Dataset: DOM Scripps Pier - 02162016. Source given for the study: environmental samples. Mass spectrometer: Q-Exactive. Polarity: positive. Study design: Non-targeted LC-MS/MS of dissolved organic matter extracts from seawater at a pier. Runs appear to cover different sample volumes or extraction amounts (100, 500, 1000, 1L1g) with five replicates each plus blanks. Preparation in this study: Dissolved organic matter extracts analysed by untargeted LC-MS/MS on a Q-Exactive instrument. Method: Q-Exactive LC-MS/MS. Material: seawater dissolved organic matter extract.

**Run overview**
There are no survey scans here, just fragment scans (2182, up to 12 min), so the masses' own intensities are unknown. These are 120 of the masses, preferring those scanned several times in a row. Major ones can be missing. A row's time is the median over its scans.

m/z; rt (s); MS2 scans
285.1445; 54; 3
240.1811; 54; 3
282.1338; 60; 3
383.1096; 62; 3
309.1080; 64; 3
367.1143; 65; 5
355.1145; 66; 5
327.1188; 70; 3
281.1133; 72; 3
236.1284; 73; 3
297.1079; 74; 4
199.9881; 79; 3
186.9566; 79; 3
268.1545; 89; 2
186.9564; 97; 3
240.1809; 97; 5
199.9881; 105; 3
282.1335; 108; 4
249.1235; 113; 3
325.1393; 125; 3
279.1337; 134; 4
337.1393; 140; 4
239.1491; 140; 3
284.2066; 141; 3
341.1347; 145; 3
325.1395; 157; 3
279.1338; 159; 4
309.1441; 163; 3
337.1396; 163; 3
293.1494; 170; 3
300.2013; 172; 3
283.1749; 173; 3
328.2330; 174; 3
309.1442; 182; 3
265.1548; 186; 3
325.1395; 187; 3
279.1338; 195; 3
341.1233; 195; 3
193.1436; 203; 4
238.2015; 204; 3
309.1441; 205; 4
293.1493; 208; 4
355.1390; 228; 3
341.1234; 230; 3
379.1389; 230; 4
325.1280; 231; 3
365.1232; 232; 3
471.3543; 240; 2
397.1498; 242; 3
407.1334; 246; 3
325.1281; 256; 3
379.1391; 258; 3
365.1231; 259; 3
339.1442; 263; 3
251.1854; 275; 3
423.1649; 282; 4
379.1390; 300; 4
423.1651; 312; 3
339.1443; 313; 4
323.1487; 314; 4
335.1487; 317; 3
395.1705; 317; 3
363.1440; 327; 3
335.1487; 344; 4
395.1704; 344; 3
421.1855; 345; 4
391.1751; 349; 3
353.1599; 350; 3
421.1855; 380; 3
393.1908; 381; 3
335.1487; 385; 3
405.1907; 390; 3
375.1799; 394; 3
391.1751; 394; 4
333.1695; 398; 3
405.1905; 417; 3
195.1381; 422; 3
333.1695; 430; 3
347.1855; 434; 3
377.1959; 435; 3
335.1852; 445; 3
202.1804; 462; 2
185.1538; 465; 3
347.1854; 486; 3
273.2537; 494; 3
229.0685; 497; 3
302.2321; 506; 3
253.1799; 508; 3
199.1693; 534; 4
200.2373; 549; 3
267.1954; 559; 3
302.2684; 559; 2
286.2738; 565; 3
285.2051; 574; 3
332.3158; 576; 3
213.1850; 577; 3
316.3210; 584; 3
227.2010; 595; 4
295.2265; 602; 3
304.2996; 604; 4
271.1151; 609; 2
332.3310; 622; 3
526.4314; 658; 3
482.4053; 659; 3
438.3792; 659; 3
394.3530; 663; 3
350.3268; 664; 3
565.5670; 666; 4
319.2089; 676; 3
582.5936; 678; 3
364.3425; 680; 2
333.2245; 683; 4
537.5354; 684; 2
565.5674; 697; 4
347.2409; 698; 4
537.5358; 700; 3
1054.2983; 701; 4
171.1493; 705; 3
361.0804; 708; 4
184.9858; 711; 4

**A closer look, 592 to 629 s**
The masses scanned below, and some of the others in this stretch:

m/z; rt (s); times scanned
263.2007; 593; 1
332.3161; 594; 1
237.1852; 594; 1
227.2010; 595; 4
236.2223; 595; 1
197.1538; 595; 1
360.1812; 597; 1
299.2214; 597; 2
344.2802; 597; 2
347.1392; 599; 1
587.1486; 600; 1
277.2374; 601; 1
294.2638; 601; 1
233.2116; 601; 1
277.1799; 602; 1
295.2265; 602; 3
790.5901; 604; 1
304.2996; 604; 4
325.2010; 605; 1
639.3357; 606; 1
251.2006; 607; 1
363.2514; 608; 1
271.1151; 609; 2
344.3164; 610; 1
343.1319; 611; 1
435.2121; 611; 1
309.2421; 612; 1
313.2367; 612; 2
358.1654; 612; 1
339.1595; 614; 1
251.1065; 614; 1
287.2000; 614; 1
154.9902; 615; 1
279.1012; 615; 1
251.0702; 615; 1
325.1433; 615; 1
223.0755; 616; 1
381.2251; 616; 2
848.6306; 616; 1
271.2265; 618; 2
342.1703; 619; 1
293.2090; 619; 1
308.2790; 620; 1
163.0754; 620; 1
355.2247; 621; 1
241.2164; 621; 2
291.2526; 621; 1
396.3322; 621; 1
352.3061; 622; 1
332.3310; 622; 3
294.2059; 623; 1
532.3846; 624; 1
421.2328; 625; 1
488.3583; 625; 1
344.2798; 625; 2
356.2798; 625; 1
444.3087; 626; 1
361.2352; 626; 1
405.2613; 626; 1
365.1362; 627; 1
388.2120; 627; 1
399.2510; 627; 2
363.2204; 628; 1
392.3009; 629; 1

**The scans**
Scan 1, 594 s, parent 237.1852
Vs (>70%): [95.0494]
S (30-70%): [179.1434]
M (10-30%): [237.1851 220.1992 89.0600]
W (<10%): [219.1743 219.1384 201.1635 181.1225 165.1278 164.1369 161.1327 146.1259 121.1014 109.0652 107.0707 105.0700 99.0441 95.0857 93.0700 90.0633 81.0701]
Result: Likely formula C15H24O2 ([M+H]+, ion C15H25O2+).
Assigned peaks: 81.0701 C6H9+ (loss of C9H16O2); 93.0700 C7H9+ (loss of C8H16O2); 95.0494 C6H7O+ (loss of C9H18O); 95.0857 C7H11+ (loss of C8H14O2); 99.0441 C5H7O2+ (loss of C10H18); 105.0700 C8H9+ (loss of C7H16O2); 109.0652 C7H9O+ (loss of C8H16O); 121.1014 C9H13+ (loss of C6H12O2); 161.1327 C12H17+ (loss of C3H8O2); 165.1278 C11H17O+ (loss of C4H8O); 179.1434 C12H19O+ (loss of C3H6O); 181.1225 C11H17O2+ (loss of C4H8); 201.1635 C15H21+ (loss of 2 H2O); 219.1743 C15H23O+ (loss of H2O); 237.1851 precursor

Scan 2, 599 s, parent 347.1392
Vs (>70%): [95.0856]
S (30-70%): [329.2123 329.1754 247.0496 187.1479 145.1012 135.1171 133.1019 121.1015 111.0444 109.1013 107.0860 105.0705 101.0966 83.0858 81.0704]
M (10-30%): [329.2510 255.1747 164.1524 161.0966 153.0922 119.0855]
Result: Candidate ion formulas, none certain: C21H19N2O3+ 0.63. Top candidate: [M+H]+ of C21H18N2O3. Assuming C21H19N2O3+: fragments: 161.0966 C11H13O+, 153.0922 C9H13O2+, 145.1012 C11H13+, 133.1019 C10H13+, 121.1015 C9H13+, 119.0855 C9H11+, 111.0444 C6H7O2+, 107.0860 C8H11+, 105.0705 C8H9+, 95.0856 C7H11+, 83.0858 C6H11+, 81.0704 C6H9+.

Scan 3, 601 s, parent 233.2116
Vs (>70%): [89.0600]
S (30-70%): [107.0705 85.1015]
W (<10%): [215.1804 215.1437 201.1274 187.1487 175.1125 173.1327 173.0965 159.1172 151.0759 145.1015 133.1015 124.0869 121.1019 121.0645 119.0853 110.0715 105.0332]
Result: Likely formula C13H28O3 ([M+H]+, ion C13H29O3+).
Candidates for C13H28O3 [M+H]+, with the chance of each: 0.27 2-(2-nonoxyethoxy)ethanol, CCCCCCCCCOCCOCCO; 0.10 2-[2-(7-methyloctoxy)ethoxy]ethanol, CC(C)CCCCCCOCCOCCO; 0.63 something else
Assigned peaks: 85.1015 C6H13+ (loss of C7H16O3); 107.0705 C4H11O3+ (loss of C9H18)

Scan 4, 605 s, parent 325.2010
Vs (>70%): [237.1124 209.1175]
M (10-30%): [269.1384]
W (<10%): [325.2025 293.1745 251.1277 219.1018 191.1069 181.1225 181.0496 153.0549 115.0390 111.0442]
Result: Tentative composition C18H29O5+.
Assigned peaks: 111.0442 C6H7O2+; 153.0549 C8H9O3+ (loss of C10H20O2); 181.0496 C9H9O4+ (loss of C9H20O); 191.1069 C12H15O2+ (loss of C6H14O3); 209.1175 C12H17O3+ (loss of C6H12O2); 237.1124 C13H17O4+ (loss of C5H12O); 269.1384 C14H21O5+ (loss of C4H8); 293.1745 C17H25O4+ (loss of CH4O); 325.2025 precursor

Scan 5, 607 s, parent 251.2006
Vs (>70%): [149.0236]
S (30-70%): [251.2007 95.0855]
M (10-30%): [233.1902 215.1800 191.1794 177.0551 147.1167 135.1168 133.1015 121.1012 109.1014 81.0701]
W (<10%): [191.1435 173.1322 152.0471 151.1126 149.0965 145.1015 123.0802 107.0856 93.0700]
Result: Composition C16H27O2+; not identified further.
Assigned peaks: 81.0701 C6H9+ (loss of C10H18O2); 93.0700 C7H9+ (loss of C9H18O2); 95.0855 C7H11+ (loss of C9H16O2); 107.0856 C8H11+ (loss of C8H16O2); 109.1014 C8H13+ (loss of C8H14O2); 121.1012 C9H13+ (loss of C7H14O2); 123.0802 C8H11O+ (loss of C8H16O); 133.1015 C10H13+ (loss of C6H14O2); 135.1168 C10H15+ (loss of C6H12O2); 147.1167 C11H15+ (loss of C5H12O2); 149.0965 C10H13O+ (loss of C6H14O); 151.1126 C10H15O+ (loss of C6H12O); 173.1322 C13H17+; 191.1435 C13H19O+ (loss of C3H8O); 191.1794 C14H23+ (loss of C2H4O2); 215.1800 C16H23+ (loss of 2 H2O); 233.1902 C16H25O+ (loss of H2O); 251.2007 precursor

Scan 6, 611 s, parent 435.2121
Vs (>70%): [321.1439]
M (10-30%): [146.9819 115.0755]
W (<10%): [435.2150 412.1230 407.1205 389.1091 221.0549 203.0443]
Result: Likely formula C18H37O8P ([M+Na]+, ion C18H37NaO8P+). Likely class: Organic phosphoric acids and derivatives.
Candidates for C18H37O8P [M+Na]+, with the chance of each: 0.11 bis(2-butoxyethyl) 2-(4-oxobutoxy)ethyl phosphate, CCCCOCCOP(=O)(OCCOCCCC)OCCOCCCC=O; 0.08 CCCCOCCOP(=O)(OCCOCCCC)OCCOC(=O)CCC (in silico); 0.03 CCCCOCCOP(=O)(OCCOCCCC)OCCOC(=O)C(C)C (in silico); 0.78 something else
Assigned peaks: 115.0755 C6H11O2+; 146.9819 C2H5NaO4P+; 203.0443 C6H13NaO4P+; 221.0549 C6H15NaO5P+; 321.1439 C12H27NaO6P+ (loss of C6H10O2); 435.2150 precursor

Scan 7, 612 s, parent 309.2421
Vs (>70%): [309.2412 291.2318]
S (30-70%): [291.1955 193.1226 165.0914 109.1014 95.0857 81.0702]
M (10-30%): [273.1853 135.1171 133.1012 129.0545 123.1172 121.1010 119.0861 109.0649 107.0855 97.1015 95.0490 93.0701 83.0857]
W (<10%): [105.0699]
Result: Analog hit: b-Caryophyllene oxide | C=C1CCC2OC2(C)CCC2C1CC2(C)C | [M+H]+ | delta +88.0524 | +C4H8O2. (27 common, 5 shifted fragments) That gives C19H32O3 ([M+H]+). Treat the relationship as a lead only.
Assigned peaks: 81.0702 C6H9+; 83.0857 C6H11+; 93.0701 C7H9+; 95.0857 C7H11+; 97.1015 C7H13+; 105.0699 C8H9+; 107.0855 C8H11+; 109.0649 C7H9O+; 109.1014 C8H13+; 119.0861 C9H11+ (loss of C10H22O3); 121.1010 C9H13+ (loss of C10H20O3); 123.1172 C9H15+ (loss of C10H18O3); 133.1012 C10H13+ (loss of C9H20O3); 135.1171 C10H15+ (loss of C9H18O3); 165.0914 C10H13O2+ (loss of C9H20O); 193.1226 C12H17O2+ (loss of C7H16O); 291.2318 C19H31O2+ (loss of H2O); 309.2412 precursor

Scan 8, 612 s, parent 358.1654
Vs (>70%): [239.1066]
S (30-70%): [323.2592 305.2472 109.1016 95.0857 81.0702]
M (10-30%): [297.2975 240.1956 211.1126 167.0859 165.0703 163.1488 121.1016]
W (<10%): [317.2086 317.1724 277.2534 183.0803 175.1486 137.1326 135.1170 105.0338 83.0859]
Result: Tentative composition C20H24NO5+.
Assigned peaks: 81.0702 C6H9+; 83.0859 C6H11+; 95.0857 C7H11+; 105.0338 C7H5O+; 109.1016 C8H13+; 121.1016 C9H13+; 135.1170 C10H15+; 137.1326 C10H17+; 163.1488 C12H19+ (loss of C8H5NO5); 165.0703 C13H9+ (loss of C7H15NO5); 167.0859 C13H11+ (loss of C7H13NO5); 175.1486 C13H19+ (loss of C7H5NO5); 183.0803 C13H11O+ (loss of C7H13NO4); 211.1126 C15H15O+ (loss of C5H9NO4); 239.1066 C16H15O2+ (loss of C4H9NO3)

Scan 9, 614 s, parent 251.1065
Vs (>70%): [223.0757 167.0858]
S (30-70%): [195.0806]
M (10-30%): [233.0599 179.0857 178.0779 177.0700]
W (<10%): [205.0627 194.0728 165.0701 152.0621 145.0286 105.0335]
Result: Composition C17H15O2+; not identified further.
Assigned peaks: 165.0701 C13H9+ (loss of C4H6O2); 167.0858 C13H11+ (loss of C4H4O2); 177.0700 C14H9+ (loss of C3H6O2); 178.0779 C14H10+•; 179.0857 C14H11+ (loss of C3H4O2); 195.0806 C14H11O+ (loss of C3H4O); 223.0757 C15H11O2+ (loss of C2H4)

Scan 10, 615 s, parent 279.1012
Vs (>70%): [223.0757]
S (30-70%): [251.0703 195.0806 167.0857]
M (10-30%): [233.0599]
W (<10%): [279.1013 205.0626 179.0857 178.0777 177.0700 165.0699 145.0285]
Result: Likely formula C18H14O3 ([M+H]+, ion C18H15O3+).
Candidates for C18H14O3 [M+H]+, with the chance of each: 0.34 2-ethoxy-3-phenylnaphthalene-1,4-dione, CCOC1=C(c2ccccc2)C(=O)c2ccccc2C1=O; 0.12 2-ethoxy-6-phenylnaphthalene-1,4-dione, CCOC1=CC(=O)c2cc(-c3ccccc3)ccc2C1=O; 0.05 2-(4-ethoxyphenyl)naphthalene-1,4-dione, CCOc1ccc(C2=CC(=O)c3ccccc3C2=O)cc1; 0.03 2-ethoxy-5-phenylnaphthalene-1,4-dione, CCOC1=CC(=O)c2c(cccc2-c2ccccc2)C1=O; 0.46 something else
Assigned peaks: 167.0857 C13H11+ (loss of C5H4O3); 177.0700 C14H9+ (loss of C4H6O3); 179.0857 C14H11+ (loss of C4H4O3); 195.0806 C14H11O+ (loss of C4H4O2); 223.0757 C15H11O2+ (loss of C3H4O); 233.0599 C16H9O2+ (loss of C2H6O); 251.0703 C16H11O3+ (loss of C2H4); 279.1013 precursor

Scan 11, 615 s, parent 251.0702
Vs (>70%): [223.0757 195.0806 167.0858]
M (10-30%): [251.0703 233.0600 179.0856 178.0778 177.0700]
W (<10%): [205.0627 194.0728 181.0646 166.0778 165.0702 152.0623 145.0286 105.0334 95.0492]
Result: Composition C16H11O3+; not identified further.
Assigned peaks: 145.0286 C9H5O2+ (loss of C7H6O); 165.0702 C13H9+ (loss of C3H2O3); 167.0858 C13H11+ (loss of C3O3); 177.0700 C14H9+ (loss of C2H2O3); 178.0778 C14H10+•; 179.0856 C14H11+ (loss of C2O3); 195.0806 C14H11O+ (loss of C2O2); 223.0757 C15H11O2+ (loss of CO); 233.0600 C16H9O2+ (loss of H2O); 251.0703 precursor

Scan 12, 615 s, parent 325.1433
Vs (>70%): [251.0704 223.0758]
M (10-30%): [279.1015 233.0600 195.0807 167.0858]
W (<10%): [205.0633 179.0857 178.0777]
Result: Likely formula C20H20O4 ([M+H]+, ion C20H21O4+).
Assigned peaks: 167.0858 C13H11+ (loss of C7H10O4); 179.0857 C14H11+ (loss of C6H10O4); 195.0807 C14H11O+ (loss of C6H10O3); 223.0758 C15H11O2+ (loss of C5H10O2); 251.0704 C16H11O3+ (loss of C4H10O); 279.1015 C18H15O3+ (loss of C2H6O)

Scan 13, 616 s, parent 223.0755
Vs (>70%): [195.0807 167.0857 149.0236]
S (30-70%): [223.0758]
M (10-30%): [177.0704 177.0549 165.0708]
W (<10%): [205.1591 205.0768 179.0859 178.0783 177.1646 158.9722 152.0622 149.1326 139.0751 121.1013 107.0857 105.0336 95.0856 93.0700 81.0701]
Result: Composition C15H11O2+; not identified further.
Assigned peaks: 105.0336 C7H5O+ (loss of C8H6O); 165.0708 C13H9+ (loss of C2H2O2); 167.0857 C13H11+ (loss of C2O2); 177.0704 C14H9+ (loss of CH2O2); 179.0859 C14H11+ (loss of CO2); 195.0807 C14H11O+ (loss of CO); 223.0758 precursor

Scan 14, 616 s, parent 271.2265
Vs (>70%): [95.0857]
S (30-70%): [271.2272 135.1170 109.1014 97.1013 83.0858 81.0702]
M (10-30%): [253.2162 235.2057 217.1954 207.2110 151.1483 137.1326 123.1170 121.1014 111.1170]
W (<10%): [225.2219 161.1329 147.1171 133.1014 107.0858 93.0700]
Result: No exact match. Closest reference: 12-Hydroxy lauric acid, O=C(O)CCCCCCCCCCCO ([M+H]+ 217.1798), shifted by +54.0470 (+C4H6). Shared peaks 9, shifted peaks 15. So [M+H]+ of C16H30O3. The formula is firmer than the structure.
Assigned peaks: 81.0702 C6H9+ (loss of C10H22O3); 83.0858 C6H11+ (loss of C10H20O3); 93.0700 C7H9+; 95.0857 C7H11+ (loss of C9H20O3); 97.1013 C7H13+ (loss of C9H18O3); 107.0858 C8H11+; 109.1014 C8H13+ (loss of C8H18O3); 111.1170 C8H15+ (loss of C8H16O3); 121.1014 C9H13+; 123.1170 C9H15+ (loss of C7H16O3); 133.1014 C10H13+; 135.1170 C10H15+; 137.1326 C10H17+ (loss of C6H14O3); 147.1171 C11H15+; 151.1483 C11H19+ (loss of C5H12O3); 217.1954 C16H25+ (loss of 3 H2O); 235.2057 C16H27O+ (loss of 2 H2O); 253.2162 C16H29O2+ (loss of H2O); 271.2272 precursor

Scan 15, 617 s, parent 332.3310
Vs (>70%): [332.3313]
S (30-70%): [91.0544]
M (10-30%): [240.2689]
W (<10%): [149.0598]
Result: [M]+ of C23H42N: Benzyl-dimethyl-tetradecylammonium, CCCCCCCCCCCCCC[N+](C)(C)Cc1ccccc1, or an isomer much like it. Likely class: Benzene and substituted derivatives.
Assigned peaks: 91.0544 C7H7+; 240.2689 C16H34N+ (loss of C7H8); 332.3313 precursor

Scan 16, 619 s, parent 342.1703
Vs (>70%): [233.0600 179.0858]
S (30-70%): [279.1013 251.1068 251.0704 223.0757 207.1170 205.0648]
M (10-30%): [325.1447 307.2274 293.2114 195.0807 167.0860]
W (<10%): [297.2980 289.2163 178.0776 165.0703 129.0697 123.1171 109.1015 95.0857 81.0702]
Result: Elutes with scan 12, and the two masses fit one molecule, C20H20O4, as [M+H]+ there and [M+NH4]+ here. So this ion is probably C20H24NO4+.
Candidates for C20H20O4 [M+NH4]+, with the chance of each: 0.50 diethyl (E)-2,3-diphenylbut-2-enedioate, CCOC(=O)C(=C(C(=O)OCC)c1ccccc1)c1ccccc1; 0.03 diethyl 9,10-dihydrophenanthrene-4,5-dicarboxylate, CCOC(=O)c1cccc2c1-c1c(cccc1C(=O)OCC)CC2; 0.47 something else
Assigned peaks: 81.0702 C6H9+; 165.0703 C13H9+ (loss of C7H15NO4); 167.0860 C13H11+ (loss of C7H13NO4); 179.0858 C14H11+ (loss of C6H13NO4); 195.0807 C14H11O+ (loss of C6H13NO3); 207.1170 C16H15+ (loss of C4H9NO4); 223.0757 C15H11O2+ (loss of C5H13NO2); 251.1068 C17H15O2+ (loss of C3H9NO2); 279.1013 C18H15O3+; 325.1447 C20H21O4+ (loss of NH3)

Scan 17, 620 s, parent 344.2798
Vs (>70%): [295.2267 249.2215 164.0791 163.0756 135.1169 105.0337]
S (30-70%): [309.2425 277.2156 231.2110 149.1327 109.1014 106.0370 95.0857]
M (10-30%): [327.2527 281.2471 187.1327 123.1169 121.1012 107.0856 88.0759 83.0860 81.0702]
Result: Likely formula C19H34O4 ([M+NH4]+, ion C19H38NO4+).
Assigned peaks: 81.0702 C6H9+; 83.0860 C6H11+; 95.0857 C7H11+; 105.0337 C7H5O+; 107.0856 C8H11+; 109.1014 C8H13+; 121.1012 C9H13+; 123.1169 C9H15+; 135.1169 C10H15+; 149.1327 C11H17+; 163.0756 C10H11O2+; 187.1327 C10H19O3+ (loss of C9H19NO); 231.2110 C17H27+; 249.2215 C17H29O+; 277.2156 C18H29O2+; 281.2471 C18H33O2+ (loss of CH5NO2); 295.2267 C18H31O3+; 309.2425 C19H33O3+ (loss of H2O + NH3); 327.2527 C19H35O4+ (loss of NH3)

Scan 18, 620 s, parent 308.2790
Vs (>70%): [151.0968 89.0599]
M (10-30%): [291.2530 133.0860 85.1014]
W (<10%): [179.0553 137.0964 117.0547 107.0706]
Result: Tentatively 2-[2-(2-decoxyethoxy)ethoxy]ethanol, CCCCCCCCCCOCCOCCOCCO or a related isomer (C16H34O4, [M+NH4]+).
Assigned peaks: 85.1014 C6H13+; 107.0706 C4H11O3+; 117.0547 C5H9O3+; 151.0968 C6H15O4+ (loss of C10H23N); 291.2530 C16H35O4+ (loss of NH3)

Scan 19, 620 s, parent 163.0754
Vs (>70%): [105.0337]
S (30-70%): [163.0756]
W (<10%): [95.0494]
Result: Likely formula C10H10O2 ([M+H]+, ion C10H11O2+).
Candidates for C10H10O2 [M+H]+, with the chance of each: 0.25 Benzoylacetone, CC(=O)CC(=O)c1ccccc1; 0.21 Allyl benzoate, C=CCOC(=O)c1ccccc1; 0.19 1-(7-methoxycyclohepta-1,3,4,6-tetraen-1-yl)ethanone, COC1=CC=C=CC=C1C(C)=O; 0.35 something else
Assigned peaks: 105.0337 C7H5O+ (loss of C3H6O); 163.0756 precursor

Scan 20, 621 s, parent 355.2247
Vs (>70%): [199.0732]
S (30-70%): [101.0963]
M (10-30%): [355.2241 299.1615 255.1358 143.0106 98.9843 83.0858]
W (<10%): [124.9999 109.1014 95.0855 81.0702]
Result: Likely formula C16H35O6P ([M+H]+, ion C16H36O6P+). Likely class: Organic phosphoric acids and derivatives.
Candidates for C16H35O6P [M+H]+, with the chance of each: 0.22 CCCCOCCOP(=O)(OCCCC)OCCOCCCC (in silico); 0.78 something else
Assigned peaks: 83.0858 C6H11+; 98.9843 H4O4P+; 101.0963 C6H13O+; 124.9999 C2H6O4P+; 143.0106 C2H8O5P+; 199.0732 C6H16O5P+ (loss of C10H20O); 255.1358 C10H24O5P+ (loss of C6H12O); 299.1615 C12H28O6P+ (loss of C4H8); 355.2241 precursor

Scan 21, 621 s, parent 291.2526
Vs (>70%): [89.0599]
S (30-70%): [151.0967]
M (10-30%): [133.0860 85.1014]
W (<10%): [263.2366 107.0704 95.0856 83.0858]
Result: Appears at about the same time as scan 18, and together they fit one molecule, C16H34O4, as [M+NH4]+ there and [M+H]+ here. That would make the ion C16H35O4+.
Assigned peaks: 85.1014 C6H13+; 107.0704 C4H11O3+ (loss of C12H24O); 151.0967 C6H15O4+ (loss of C10H20)

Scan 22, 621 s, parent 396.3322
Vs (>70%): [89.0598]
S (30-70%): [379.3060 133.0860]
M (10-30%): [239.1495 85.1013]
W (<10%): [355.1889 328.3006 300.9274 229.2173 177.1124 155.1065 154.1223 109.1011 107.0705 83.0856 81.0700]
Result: Likely formula C20H42O6 ([M+NH4]+, ion C20H46NO6+). Likely class: Organooxygen compounds.
Candidates for C20H42O6 [M+NH4]+, with the chance of each: 0.52 2-[2-[2-[2-(2-decoxyethoxy)ethoxy]ethoxy]ethoxy]ethanol, CCCCCCCCCCOCCOCCOCCOCCOCCO; 0.06 CCCCC(C)CCCCOCCOCCOCCOCCOCCO; 0.05 CCCCCCC(C)CCOCCOCCOCCOCCOCCO; 0.04 CC(C)CCCCCCCOCCOCCOCCOCCOCCO; 0.04 CCCCCC(C)CCCOCCOCCOCCOCCOCCO; 0.29 something else
Assigned peaks: 85.1013 C6H13+; 89.0598 C4H9O2+; 109.1011 C8H13+; 133.0860 C6H13O3+; 155.1065 C9H15O2+; 177.1124 C8H17O4+; 239.1495 C10H23O6+ (loss of C10H23N); 379.3060 C20H43O6+ (loss of NH3)

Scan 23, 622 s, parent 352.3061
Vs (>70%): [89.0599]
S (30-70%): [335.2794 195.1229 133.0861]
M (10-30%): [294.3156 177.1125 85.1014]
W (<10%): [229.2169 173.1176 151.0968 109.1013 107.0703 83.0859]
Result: Likely formula C18H38O5 ([M+NH4]+, ion C18H42NO5+). Likely class: Organooxygen compounds.
Candidates for C18H38O5 [M+NH4]+, with the chance of each: 0.37 2-[2-[2-(2-decoxyethoxy)ethoxy]ethoxy]ethanol, CCCCCCCCCCOCCOCCOCCOCCO; 0.05 2-[2-[2-[2-(8-methylnonoxy)ethoxy]ethoxy]ethoxy]ethanol, CC(C)CCCCCCCOCCOCCOCCOCCO; 0.58 something else
Assigned peaks: 85.1014 C6H13+; 107.0703 C4H11O3+; 109.1013 C8H13+; 151.0968 C6H15O4+; 195.1229 C8H19O5+ (loss of C10H23N); 335.2794 C18H39O5+ (loss of NH3)

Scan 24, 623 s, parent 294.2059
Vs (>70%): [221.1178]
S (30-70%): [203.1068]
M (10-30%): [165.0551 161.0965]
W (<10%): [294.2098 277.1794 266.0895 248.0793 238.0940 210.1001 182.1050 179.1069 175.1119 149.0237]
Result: Composition C17H28NO3+; not identified further.
Assigned peaks: 149.0237 C8H5O3+; 161.0965 C11H13O+ (loss of C6H15NO2); 165.0551 C9H9O3+ (loss of C8H19N); 175.1119 C12H15O+ (loss of C5H13NO2); 179.1069 C11H15O2+ (loss of C6H13NO); 221.1178 C13H17O3+ (loss of C4H11N); 277.1794 C17H25O3+ (loss of NH3); 294.2098 precursor

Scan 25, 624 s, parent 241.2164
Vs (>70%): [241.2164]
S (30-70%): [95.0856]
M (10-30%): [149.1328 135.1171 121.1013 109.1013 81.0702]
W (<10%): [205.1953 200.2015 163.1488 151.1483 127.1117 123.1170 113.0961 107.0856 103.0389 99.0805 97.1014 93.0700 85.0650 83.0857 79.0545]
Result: Likely formula C15H28O2 ([M+H]+, ion C15H29O2+).
Assigned peaks: 79.0545 C6H7+; 81.0702 C6H9+ (loss of C9H20O2); 83.0857 C6H11+ (loss of C9H18O2); 85.0650 C5H9O+ (loss of C10H20O); 93.0700 C7H9+; 95.0856 C7H11+ (loss of C8H18O2); 97.1014 C7H13+ (loss of C8H16O2); 99.0805 C6H11O+ (loss of C9H18O); 107.0856 C8H11+; 109.1013 C8H13+ (loss of C7H16O2); 113.0961 C7H13O+ (loss of C8H16O); 121.1013 C9H13+; 123.1170 C9H15+ (loss of C6H14O2); 127.1117 C8H15O+ (loss of C7H14O); 151.1483 C11H19+ (loss of C4H10O2); 163.1488 C12H19+; 205.1953 C15H25+ (loss of 2 H2O); 241.2164 precursor

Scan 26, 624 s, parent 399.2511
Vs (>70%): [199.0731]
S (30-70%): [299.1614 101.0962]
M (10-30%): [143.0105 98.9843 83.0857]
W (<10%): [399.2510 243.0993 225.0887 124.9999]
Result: [M+H]+, C18H39O7P, C(CCC)OCCOP(=O)(OCCOCCCC)OCCOCCCC, Tri(butoxyethyl)phosphate [level 2] Stereochemistry is not determined. Class: Organic acids and derivatives / Organic phosphoric acids and derivatives.
Assigned peaks: 83.0857 C6H11+; 98.9843 H4O4P+; 101.0962 C6H13O+ from *CCOCCCC; 124.9999 C2H6O4P+; 143.0105 C2H8O5P+; 199.0731 C6H16O5P+; 225.0887 C8H18O5P+ (loss of C10H22O2); 243.0993 C8H20O6P+ (loss of C10H20O); 299.1614 C12H28O6P+ from *OP(=O)(OCCOCCCC)OCCOCCCC; 399.2510 precursor

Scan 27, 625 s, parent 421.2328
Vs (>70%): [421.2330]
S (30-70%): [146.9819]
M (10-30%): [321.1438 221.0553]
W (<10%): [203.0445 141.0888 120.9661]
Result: Appears at about the same time as scan 26, and the two masses fit one molecule, C18H39O7P, as [M+H]+ there and [M+Na]+ here. So this ion is probably C18H39NaO7P+.
Candidates for C18H39O7P [M+Na]+, with the chance of each: 0.17 Tri(butoxyethyl)phosphate, CCCCOCCOP(=O)(OCCOCCCC)OCCOCCCC; 0.83 something else
Assigned peaks: 141.0888 C6H14NaO2+; 146.9819 C2H5NaO4P+; 203.0445 C6H13NaO4P+; 221.0553 C6H15NaO5P+; 321.1438 C12H27NaO6P+ (loss of C6H12O); 421.2330 precursor

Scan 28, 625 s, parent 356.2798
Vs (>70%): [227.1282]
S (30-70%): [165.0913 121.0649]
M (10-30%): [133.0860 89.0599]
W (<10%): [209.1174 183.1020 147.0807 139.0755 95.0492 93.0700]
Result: Composition C20H38NO4+; not identified further. Likely class: Benzene and substituted derivatives.
Assigned peaks: 93.0700 C7H9+; 121.0649 C8H9O+; 139.0755 C8H11O2+; 165.0913 C10H13O2+; 227.1282 C12H19O4+ (loss of C8H19N)

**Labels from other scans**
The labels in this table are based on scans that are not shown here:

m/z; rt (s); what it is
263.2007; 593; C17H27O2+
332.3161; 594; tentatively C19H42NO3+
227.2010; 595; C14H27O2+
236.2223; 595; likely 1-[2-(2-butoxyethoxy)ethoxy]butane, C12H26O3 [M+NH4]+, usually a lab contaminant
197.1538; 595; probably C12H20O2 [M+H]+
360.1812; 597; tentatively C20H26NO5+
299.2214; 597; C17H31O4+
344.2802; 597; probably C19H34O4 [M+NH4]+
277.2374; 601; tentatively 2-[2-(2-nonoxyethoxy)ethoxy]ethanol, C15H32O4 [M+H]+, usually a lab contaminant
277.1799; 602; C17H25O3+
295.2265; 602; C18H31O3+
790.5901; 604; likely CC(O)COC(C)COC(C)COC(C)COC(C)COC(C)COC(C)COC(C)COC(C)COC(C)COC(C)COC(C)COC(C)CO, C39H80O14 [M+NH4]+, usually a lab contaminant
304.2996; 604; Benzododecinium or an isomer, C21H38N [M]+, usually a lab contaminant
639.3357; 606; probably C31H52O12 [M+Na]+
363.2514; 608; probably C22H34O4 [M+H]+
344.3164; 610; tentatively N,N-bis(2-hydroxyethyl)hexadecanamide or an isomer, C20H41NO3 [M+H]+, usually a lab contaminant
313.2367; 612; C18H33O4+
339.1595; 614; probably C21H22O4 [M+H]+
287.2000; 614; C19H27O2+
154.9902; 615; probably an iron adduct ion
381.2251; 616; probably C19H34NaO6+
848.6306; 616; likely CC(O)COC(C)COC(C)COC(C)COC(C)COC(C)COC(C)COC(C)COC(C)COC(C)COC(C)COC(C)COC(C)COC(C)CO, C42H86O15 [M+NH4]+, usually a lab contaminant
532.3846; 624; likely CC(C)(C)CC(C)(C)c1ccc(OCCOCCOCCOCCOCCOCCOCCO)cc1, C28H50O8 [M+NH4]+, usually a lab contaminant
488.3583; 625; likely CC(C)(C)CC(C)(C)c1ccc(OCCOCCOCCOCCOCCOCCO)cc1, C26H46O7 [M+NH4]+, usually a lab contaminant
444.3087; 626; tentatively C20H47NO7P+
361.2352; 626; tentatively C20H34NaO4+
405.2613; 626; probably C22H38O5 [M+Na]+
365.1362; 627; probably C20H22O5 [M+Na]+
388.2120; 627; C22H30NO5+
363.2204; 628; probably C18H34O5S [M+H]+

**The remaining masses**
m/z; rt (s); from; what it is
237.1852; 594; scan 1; probably C15H24O2 [M+H]+
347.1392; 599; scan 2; unknown
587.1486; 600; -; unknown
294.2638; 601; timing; probably [M+NH4]+ of the molecule that gives 277.2374 (tentatively 2-[2-(2-nonoxyethoxy)ethoxy]ethanol), usually a lab contaminant
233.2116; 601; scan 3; probably C13H28O3 [M+H]+
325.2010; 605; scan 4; tentatively C18H29O5+
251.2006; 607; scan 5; C16H27O2+
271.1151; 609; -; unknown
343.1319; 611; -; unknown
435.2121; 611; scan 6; probably C18H37O8P [M+Na]+
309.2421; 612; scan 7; probably C19H32O3 [M+H]+
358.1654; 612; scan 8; tentatively C20H24NO5+
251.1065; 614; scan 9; C17H15O2+
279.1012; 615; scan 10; probably C18H14O3 [M+H]+
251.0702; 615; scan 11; C16H11O3+
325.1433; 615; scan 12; probably C20H20O4 [M+H]+
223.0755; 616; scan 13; C15H11O2+
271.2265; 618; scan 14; probably C16H30O3 [M+H]+
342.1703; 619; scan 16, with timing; probably [M+NH4]+ of the molecule that gives 325.1433 (C20H20O4)
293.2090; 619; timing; probably [M+Na]+ of the molecule that gives 271.2265 (C16H30O3)
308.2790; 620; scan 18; tentatively 2-[2-(2-decoxyethoxy)ethoxy]ethanol or an isomer, C16H34O4 [M+NH4]+, usually a lab contaminant
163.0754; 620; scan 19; probably C10H10O2 [M+H]+
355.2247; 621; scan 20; probably C16H35O6P [M+H]+
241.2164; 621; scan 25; probably C15H28O2 [M+H]+
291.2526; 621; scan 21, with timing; probably [M+H]+ of the molecule that gives 308.2790 (tentatively 2-[2-(2-decoxyethoxy)ethoxy]ethanol or an isomer), usually a lab contaminant
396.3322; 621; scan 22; probably C20H42O6 [M+NH4]+
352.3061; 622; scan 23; probably C18H38O5 [M+NH4]+
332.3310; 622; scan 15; Benzyl-dimethyl-tetradecylammonium or an isomer, C23H42N [M]+, usually a lab contaminant
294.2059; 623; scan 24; C17H28NO3+
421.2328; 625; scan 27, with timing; probably [M+Na]+ of the molecule that gives 399.2510 (putatively Tri(butoxyethyl)phosphate), usually a lab contaminant
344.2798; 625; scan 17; probably C19H34O4 [M+NH4]+
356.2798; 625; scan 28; C20H38NO4+, in a PEG-type series, so probably a contaminant
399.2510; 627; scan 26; putatively Tri(butoxyethyl)phosphate, C18H39O7P [M+H]+, usually a lab contaminant
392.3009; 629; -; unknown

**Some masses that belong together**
- At 601 s, 2 masses probably come from one molecule, tentatively 2-[2-(2-nonoxyethoxy)ethoxy]ethanol (C15H32O4), usually a lab contaminant: 277.2374 [M+H]+ and 294.2638 [M+NH4]+.
- At 615 s, 2 masses probably come from one molecule, C20H20O4: 325.1433 [M+H]+ and 342.1703 [M+NH4]+.
- At 618 s, 2 masses probably come from one molecule, C16H30O3: 271.2265 [M+H]+ and 293.2090 [M+Na]+.
- At 620 s, 2 masses probably come from one molecule, tentatively 2-[2-(2-decoxyethoxy)ethoxy]ethanol or an isomer (C16H34O4), usually a lab contaminant: 308.2790 [M+NH4]+ and 291.2526 [M+H]+.
- At 627 s, 2 masses probably come from one molecule, putatively Tri(butoxyethyl)phosphate (C18H39O7P), usually a lab contaminant: 399.2510 [M+H]+ and 421.2328 [M+Na]+.